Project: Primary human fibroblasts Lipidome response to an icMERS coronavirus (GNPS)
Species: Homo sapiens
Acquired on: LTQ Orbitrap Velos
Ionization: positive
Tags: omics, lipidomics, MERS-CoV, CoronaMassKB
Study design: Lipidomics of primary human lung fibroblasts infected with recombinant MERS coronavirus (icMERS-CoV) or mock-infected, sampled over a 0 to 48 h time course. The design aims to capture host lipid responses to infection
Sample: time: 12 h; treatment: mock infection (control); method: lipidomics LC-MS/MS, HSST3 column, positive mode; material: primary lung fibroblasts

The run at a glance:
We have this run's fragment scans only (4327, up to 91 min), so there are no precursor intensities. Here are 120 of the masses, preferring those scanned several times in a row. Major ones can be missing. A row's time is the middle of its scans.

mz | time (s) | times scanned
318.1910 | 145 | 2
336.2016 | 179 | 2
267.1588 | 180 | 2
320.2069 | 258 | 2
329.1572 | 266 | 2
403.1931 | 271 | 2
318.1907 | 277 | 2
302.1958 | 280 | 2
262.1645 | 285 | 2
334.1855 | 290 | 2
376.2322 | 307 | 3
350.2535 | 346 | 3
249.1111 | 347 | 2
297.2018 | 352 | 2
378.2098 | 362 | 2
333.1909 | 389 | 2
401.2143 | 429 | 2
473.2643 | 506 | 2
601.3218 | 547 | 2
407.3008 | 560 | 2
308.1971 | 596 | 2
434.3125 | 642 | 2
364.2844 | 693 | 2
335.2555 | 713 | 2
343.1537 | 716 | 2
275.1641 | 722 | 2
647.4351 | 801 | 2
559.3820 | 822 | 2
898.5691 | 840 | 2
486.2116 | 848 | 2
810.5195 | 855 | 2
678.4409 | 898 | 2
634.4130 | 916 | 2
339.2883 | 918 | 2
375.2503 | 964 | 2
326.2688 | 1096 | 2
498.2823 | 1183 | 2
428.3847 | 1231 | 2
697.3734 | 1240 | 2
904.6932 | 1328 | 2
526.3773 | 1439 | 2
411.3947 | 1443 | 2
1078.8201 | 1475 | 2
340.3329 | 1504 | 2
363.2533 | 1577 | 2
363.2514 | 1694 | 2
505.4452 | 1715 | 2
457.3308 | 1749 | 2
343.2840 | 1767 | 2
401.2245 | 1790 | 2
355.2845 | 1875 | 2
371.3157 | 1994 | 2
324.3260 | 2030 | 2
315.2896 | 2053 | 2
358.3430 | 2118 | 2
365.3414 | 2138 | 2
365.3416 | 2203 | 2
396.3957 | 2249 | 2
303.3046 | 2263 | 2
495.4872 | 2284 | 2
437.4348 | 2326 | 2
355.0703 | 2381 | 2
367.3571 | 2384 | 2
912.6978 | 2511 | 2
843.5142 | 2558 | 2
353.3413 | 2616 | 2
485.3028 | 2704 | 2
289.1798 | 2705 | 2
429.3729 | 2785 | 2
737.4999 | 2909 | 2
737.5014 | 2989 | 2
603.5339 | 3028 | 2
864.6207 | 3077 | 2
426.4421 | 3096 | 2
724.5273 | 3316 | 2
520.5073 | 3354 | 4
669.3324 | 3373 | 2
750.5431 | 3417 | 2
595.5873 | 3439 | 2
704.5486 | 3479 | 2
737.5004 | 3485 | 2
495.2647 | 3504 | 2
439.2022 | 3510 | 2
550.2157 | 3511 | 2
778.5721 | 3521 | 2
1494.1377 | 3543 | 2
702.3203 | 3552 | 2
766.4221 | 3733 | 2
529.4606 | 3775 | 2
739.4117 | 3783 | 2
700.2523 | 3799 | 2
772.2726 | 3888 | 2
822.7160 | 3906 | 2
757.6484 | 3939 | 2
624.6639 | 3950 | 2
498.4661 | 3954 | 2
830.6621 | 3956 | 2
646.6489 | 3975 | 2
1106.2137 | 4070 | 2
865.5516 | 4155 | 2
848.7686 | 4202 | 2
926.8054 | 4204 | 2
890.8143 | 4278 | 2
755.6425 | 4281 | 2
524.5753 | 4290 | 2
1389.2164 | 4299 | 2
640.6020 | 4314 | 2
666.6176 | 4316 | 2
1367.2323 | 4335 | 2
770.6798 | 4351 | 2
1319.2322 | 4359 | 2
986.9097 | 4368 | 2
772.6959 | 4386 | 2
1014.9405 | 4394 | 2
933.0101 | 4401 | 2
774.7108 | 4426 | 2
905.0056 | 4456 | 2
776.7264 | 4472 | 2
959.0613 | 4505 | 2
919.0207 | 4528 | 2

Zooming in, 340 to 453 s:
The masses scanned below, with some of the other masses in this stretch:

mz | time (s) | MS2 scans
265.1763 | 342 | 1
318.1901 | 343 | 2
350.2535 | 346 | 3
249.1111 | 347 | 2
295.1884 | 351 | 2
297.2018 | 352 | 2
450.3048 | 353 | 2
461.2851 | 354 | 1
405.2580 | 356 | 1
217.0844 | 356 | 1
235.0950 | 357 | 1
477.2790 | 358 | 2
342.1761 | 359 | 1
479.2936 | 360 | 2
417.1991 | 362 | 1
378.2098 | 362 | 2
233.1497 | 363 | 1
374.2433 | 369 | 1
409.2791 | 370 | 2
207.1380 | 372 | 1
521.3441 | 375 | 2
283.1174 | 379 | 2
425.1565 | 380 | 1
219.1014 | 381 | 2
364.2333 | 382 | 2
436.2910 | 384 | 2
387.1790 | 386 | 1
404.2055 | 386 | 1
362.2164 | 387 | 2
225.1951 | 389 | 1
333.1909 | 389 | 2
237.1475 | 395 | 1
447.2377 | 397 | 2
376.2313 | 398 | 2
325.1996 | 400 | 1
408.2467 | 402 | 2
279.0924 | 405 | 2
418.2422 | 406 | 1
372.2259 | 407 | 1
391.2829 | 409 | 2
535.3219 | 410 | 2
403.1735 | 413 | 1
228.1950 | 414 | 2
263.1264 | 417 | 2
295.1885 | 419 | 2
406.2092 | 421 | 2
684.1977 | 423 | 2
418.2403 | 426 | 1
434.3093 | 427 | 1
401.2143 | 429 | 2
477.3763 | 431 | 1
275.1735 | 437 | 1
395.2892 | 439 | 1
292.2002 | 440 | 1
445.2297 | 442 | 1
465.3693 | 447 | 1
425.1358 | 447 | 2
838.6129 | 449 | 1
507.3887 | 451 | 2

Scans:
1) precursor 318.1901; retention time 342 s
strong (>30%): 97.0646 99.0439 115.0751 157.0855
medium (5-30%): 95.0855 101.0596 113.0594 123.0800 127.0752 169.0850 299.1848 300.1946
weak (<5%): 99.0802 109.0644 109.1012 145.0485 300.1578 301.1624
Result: Ranked ion formulas (unconfirmed): C15H28NO6+ 0.86. Under C15H28NO6+: assigned product ions: 169.0850 C9H13O3+, 157.0855 C8H13O3+, 145.0485 C6H9O4+, 127.0752 C7H11O2+, 123.0800 C8H11O+, 115.0751 C6H11O2+, 113.0594 C6H9O2+, 109.0644 C7H9O+, 101.0596 C5H9O2+, 99.0439 C5H7O2+, 97.0646 C6H9O+, 95.0855 C7H11+. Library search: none.

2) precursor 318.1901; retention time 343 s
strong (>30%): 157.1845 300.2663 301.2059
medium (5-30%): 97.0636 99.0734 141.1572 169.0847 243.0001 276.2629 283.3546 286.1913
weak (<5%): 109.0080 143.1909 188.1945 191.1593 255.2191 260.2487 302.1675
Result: The ion is C15H28NO6+. This scan alone may not settle the call. Some main peaks are unassigned, so the spectrum may be mixed.

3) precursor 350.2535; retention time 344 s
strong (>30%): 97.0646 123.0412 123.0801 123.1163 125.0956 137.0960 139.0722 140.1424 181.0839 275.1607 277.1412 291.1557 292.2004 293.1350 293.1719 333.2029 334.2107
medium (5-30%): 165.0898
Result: Fragments with one fitting formula: 140.1424 C9H18N+, 123.1163 C9H15+. Formula: undetermined. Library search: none.

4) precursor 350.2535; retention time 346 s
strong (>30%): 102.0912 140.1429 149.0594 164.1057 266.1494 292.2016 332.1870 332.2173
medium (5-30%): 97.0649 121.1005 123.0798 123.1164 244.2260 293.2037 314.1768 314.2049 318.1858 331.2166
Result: Fragments with one fitting formula: 140.1429 C9H18N+, 123.1164 C9H15+, 121.1005 C9H13+, 97.0649 C6H9O+. Formula: undetermined. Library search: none.

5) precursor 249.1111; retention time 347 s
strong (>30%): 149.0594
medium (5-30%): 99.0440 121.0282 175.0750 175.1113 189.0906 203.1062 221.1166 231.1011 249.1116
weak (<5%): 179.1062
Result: The ion is C14H17O4+. Estimated probability 1.00.
Assigned peaks:
99.0440 C5H7O2+
121.0282 C7H5O2+
149.0594 C9H9O2+
175.0750 C11H11O2+ (C3H6O2 lost)
175.1113 C12H15O+ (C2H2O3 lost)
189.0906 C12H13O2+ (C2H4O2 lost)
203.1062 C13H15O2+ (CH2O2 lost)
221.1166 C13H17O3+ (CO lost)
231.1011 C14H15O3+ (H2O lost)
249.1116 C14H17O4+ precursor

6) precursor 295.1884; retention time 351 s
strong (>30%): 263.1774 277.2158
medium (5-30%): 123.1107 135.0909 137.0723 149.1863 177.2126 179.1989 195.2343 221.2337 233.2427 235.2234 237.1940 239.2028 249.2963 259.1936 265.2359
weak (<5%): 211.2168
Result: Best ion formula, uncertain: C17H27O4+. This scan alone may not settle the call. Some main peaks are unassigned, so the spectrum may be mixed.

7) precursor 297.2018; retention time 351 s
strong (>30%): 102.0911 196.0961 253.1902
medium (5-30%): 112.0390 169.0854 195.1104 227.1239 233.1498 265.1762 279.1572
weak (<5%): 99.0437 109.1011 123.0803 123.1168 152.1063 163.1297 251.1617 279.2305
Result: Precursor loses CH4O to 265.1762. Formula: undetermined. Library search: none.

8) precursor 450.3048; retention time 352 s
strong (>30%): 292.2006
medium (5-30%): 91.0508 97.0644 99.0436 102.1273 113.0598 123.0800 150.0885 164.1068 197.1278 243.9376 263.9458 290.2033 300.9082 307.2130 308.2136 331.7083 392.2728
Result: Fragments with one fitting formula: 113.0598 C6H9O2+, 102.1273 C6H16N+. Formula: undetermined. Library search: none.

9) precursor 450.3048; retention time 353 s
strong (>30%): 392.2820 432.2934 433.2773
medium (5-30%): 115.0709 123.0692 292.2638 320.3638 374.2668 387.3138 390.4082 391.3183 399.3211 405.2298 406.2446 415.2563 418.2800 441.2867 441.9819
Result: Precursor loses NH3 to 433.2773, H2O to 432.2934, CH4O to 418.2800. Formula: undetermined. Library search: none.

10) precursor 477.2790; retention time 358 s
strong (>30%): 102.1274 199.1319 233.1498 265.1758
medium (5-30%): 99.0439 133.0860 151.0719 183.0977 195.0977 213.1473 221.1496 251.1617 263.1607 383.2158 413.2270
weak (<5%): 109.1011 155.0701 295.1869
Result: Fragments with one fitting formula: 133.0860 C6H13O3+, 102.1274 C6H16N+. Ranked ion formulas (unconfirmed): C22H41N2O9+ 0.12. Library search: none.

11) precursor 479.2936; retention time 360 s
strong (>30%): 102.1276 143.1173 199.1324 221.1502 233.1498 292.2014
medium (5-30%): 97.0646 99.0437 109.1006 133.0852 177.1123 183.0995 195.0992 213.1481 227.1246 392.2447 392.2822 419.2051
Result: Fragments with one fitting formula: 109.1006 C8H13+, 102.1276 C6H16N+. Formula: undetermined. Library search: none.

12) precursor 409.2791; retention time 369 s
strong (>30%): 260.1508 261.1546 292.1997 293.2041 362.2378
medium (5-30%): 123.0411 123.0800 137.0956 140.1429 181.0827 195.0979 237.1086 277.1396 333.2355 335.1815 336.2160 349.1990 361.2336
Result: Fragments with one fitting formula: 140.1429 C9H18N+. Formula: undetermined. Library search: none.

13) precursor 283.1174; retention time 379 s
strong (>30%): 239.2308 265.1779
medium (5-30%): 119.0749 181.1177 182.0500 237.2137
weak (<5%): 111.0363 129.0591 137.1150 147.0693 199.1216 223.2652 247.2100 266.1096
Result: Best ion formula, uncertain: C14H19O6+. This scan alone may not settle the call. Some main peaks are unassigned, so the spectrum may be mixed.

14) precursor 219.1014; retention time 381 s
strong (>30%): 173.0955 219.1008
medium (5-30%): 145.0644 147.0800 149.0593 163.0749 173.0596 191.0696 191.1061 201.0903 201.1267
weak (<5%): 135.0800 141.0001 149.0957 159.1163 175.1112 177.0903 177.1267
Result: The ion is C13H15O3+. Estimated probability 1.00.
Assigned peaks:
135.0800 C9H11O+ (C4H4O2 lost)
145.0644 C10H9O+ (C3H6O2 lost)
147.0800 C10H11O+ (C3H4O2 lost)
149.0593 C9H9O2+ (C4H6O lost)
163.0749 C10H11O2+ (C3H4O lost)
173.0596 C11H9O2+ (C2H6O lost)
173.0955 C12H13O+ (CH2O2 lost)
175.1112 C12H15O+ (CO2 lost)
177.0903 C11H13O2+ (C2H2O lost)
191.0696 C11H11O3+ (C2H4 lost)
191.1061 C12H15O2+ (CO lost)
201.0903 C13H13O2+ (H2O lost)
219.1008 C13H15O3+ precursor

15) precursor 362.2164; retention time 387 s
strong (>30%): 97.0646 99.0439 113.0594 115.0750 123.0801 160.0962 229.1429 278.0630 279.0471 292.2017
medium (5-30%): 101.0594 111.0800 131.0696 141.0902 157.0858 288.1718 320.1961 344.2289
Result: The ion is C17H32NO7+. This scan alone may not settle the call. Estimated probability 0.95.
Assigned peaks:
97.0646 C6H9O+
99.0439 C5H7O2+
101.0594 C5H9O2+
111.0800 C7H11O+
113.0594 C6H9O2+
115.0750 C6H11O2+
123.0801 C8H11O+
131.0696 C6H11O3+
141.0902 C8H13O2+
157.0858 C8H13O3+
160.0962 C7H14NO3+
229.1429 C12H21O4+

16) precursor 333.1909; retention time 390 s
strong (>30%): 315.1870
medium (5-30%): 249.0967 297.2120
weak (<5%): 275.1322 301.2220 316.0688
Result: The ion is C17H25N4O3+. This scan alone may not settle the call. Some main peaks are unassigned, so the spectrum may be mixed.

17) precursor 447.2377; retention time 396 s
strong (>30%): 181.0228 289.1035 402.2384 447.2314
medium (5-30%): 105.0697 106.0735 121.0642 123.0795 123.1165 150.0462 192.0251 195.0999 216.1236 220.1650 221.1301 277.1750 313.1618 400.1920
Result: Fragments with one fitting formula: 123.1165 C9H15+, 105.0697 C8H9+. Formula: undetermined. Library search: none.

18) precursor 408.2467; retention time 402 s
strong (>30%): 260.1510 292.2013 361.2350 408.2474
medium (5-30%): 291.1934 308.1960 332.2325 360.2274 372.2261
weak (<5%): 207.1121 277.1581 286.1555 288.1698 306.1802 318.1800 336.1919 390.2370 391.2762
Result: Best ion formula, uncertain: C21H34N3O5+. Estimated probability 0.51.
Assigned peaks:
260.1510 C15H20N2O2+•
292.2013 C16H26N3O2+
308.1960 C16H26N3O3+
332.2325 C19H30N3O2+ (C2H4O3 lost)
360.2274 C20H30N3O3+ (CH4O2 lost)
361.2350 C20H31N3O3+•
372.2261 C21H30N3O3+ (2 H2O lost)
390.2370 C21H32N3O4+ (H2O lost)
408.2474 C21H34N3O5+ precursor

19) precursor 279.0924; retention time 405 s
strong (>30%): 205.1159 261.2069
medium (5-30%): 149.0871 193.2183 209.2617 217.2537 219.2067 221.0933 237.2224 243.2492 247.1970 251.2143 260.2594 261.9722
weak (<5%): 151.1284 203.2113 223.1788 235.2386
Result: Best ion formula, uncertain: C18H16OP+. This scan alone may not settle the call. Some main peaks are unassigned, so the spectrum may be mixed.

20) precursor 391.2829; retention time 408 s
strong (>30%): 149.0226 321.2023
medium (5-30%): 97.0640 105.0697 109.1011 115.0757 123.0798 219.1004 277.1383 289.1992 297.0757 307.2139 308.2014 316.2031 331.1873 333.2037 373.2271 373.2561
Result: Fragments with one fitting formula: 115.0757 C6H11O2+, 109.1011 C8H13+, 105.0697 C8H9+. Formula: undetermined. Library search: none.

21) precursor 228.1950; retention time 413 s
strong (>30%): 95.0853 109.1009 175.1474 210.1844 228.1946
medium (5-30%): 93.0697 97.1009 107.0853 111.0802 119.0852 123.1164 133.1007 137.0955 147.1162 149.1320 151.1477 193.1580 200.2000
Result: The ion is C13H26NO2+. Estimated probability 1.00. Likely class: Fatty Acyls.
Assigned peaks:
93.0697 C7H9+
95.0853 C7H11+
97.1009 C7H13+
107.0853 C8H11+
109.1009 C8H13+
111.0802 C7H11O+
119.0852 C9H11+
123.1164 C9H15+
133.1007 C10H13+
147.1162 C11H15+
149.1320 C11H17+
151.1477 C11H19+ (C2H7NO2 lost)
175.1474 C13H19+ (2 H2O + NH3 lost)
193.1580 C13H21O+ (H2O + NH3 lost)
200.2000 C12H26NO+ (CO lost)
210.1844 C13H24NO+ (H2O lost)
228.1946 C13H26NO2+ precursor

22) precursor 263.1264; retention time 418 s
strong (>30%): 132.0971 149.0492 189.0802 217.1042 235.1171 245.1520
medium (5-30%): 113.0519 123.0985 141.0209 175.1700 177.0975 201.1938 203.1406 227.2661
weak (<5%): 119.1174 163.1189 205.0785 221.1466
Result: The ion is C15H19O4+. This scan alone may not settle the call. Some main peaks are unassigned, so the spectrum may be mixed.

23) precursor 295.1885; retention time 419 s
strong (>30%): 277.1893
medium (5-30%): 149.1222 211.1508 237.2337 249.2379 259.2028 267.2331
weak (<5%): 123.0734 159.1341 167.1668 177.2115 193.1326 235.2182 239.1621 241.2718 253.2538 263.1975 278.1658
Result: The ion is C17H27O4+. This scan alone may not settle the call. Some main peaks are unassigned, so the spectrum may be mixed.

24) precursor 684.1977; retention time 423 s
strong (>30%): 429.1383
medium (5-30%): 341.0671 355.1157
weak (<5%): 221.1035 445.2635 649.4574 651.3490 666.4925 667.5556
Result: Reads as siloxane background ion. This scan alone may not settle the call. Estimated probability 0.93.

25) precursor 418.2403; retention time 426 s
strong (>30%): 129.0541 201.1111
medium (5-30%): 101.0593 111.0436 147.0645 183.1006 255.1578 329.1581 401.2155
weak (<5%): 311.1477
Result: Level 3: C20H32O8 | [M+NH4]+ | (AA-BD)2 cylic or isomer | O=C1CCCCC(=O)OCCCCOC(=O)CCCCC(=O)OCCCCO1.
Assigned peaks:
101.0593 C5H9O2+
111.0436 C6H7O2+
129.0541 C6H9O3+
147.0645 C6H11O4+
183.1006 C10H15O3+
201.1111 C10H17O4+
255.1578 C14H23O4+
401.2155 C20H33O8+ (NH3 lost)

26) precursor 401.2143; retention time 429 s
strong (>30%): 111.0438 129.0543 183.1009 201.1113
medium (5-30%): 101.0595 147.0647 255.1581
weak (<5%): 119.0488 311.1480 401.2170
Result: Elutes with scan 25, and together they fit one molecule, C20H32O8, as [M+NH4]+ there and [M+H]+ here. The ion is then C20H33O8+.
Assigned peaks:
101.0595 C5H9O2+
111.0438 C6H7O2+
129.0543 C6H9O3+
147.0647 C6H11O4+
183.1009 C10H15O3+
201.1113 C10H17O4+
255.1581 C14H23O4+
401.2170 C20H33O8+ precursor

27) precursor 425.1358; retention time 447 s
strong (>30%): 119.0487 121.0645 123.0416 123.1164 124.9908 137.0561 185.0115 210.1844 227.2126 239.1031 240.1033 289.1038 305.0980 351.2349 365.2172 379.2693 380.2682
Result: Best ion formula, uncertain: C22H26KO6+. This ion alone may not settle the call.

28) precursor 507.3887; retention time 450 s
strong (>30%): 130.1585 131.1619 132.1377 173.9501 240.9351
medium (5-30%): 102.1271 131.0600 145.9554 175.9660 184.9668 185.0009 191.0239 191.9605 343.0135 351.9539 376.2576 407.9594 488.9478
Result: Fragments with one fitting formula: 132.1377 C7H18NO+, 131.0600 C8H7N2+, 130.1585 C8H20N+, 102.1271 C6H16N+. Formula: undetermined. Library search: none.

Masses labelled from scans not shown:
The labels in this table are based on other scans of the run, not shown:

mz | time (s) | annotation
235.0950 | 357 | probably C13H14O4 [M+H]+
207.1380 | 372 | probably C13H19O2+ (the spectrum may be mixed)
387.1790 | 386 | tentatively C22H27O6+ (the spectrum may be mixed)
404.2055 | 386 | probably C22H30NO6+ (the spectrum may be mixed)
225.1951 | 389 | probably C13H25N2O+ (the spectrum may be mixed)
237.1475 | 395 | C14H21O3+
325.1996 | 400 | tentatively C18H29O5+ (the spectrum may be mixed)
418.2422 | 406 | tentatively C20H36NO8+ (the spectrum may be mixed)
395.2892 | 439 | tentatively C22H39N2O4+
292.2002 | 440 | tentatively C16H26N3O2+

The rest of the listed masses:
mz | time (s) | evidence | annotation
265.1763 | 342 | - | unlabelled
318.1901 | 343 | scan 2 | probably C15H28NO6+ (the spectrum may be mixed)
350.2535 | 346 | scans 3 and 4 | unlabelled
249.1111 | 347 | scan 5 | C14H17O4+
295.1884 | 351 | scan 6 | tentatively C17H27O4+ (the spectrum may be mixed)
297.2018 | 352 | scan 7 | unlabelled
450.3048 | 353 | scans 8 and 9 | unlabelled
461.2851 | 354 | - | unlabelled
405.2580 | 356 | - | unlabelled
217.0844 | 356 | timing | probably [M+H-H2O]+ of the molecule that gives 235.0950 (C13H14O4)
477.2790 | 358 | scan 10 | unlabelled
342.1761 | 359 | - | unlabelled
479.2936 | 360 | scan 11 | unlabelled
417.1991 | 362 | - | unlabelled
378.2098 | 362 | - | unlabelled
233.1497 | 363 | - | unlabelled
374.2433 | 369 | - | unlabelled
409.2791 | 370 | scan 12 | unlabelled
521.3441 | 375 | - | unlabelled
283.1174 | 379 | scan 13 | tentatively C14H19O6+ (the spectrum may be mixed)
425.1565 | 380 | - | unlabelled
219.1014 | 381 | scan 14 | C13H15O3+
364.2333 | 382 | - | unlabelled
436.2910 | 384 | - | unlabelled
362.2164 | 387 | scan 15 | probably C17H32NO7+
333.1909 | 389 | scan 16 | probably C17H25N4O3+ (the spectrum may be mixed)
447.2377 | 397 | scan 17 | unlabelled
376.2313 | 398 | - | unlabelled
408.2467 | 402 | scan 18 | tentatively C21H34N3O5+
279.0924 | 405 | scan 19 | tentatively C18H16OP+ (the spectrum may be mixed)
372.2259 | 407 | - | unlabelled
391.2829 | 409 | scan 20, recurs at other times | unlabelled (perhaps background, or a peak's tail)
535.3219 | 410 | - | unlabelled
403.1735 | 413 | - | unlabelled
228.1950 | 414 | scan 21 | C13H26NO2+
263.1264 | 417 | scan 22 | probably C15H19O4+ (the spectrum may be mixed)
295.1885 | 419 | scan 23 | probably C17H27O4+ (the spectrum may be mixed)
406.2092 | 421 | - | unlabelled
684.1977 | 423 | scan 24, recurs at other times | probably a siloxane background ion (perhaps background, or a peak's tail)
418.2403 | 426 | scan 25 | tentatively (AA-BD)2 cylic or an isomer, C20H32O8 [M+NH4]+, usually a lab contaminant
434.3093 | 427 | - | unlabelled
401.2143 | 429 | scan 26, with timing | probably [M+H]+ of the molecule that gives 418.2403 (tentatively (AA-BD)2 cylic or an isomer), usually a lab contaminant
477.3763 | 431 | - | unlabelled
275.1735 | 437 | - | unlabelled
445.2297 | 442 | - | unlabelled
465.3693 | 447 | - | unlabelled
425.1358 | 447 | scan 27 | tentatively C22H26KO6+
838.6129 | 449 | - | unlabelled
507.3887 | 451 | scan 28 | unlabelled

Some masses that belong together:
- At 357 s, 2 masses probably come from one molecule, C13H14O4: 235.0950 [M+H]+ and 217.0844 [M+H-H2O]+.
- At 426 s, 2 masses probably come from one molecule, tentatively (AA-BD)2 cylic or an isomer (C20H32O8), usually a lab contaminant: 418.2403 [M+NH4]+ and 401.2143 [M+H]+.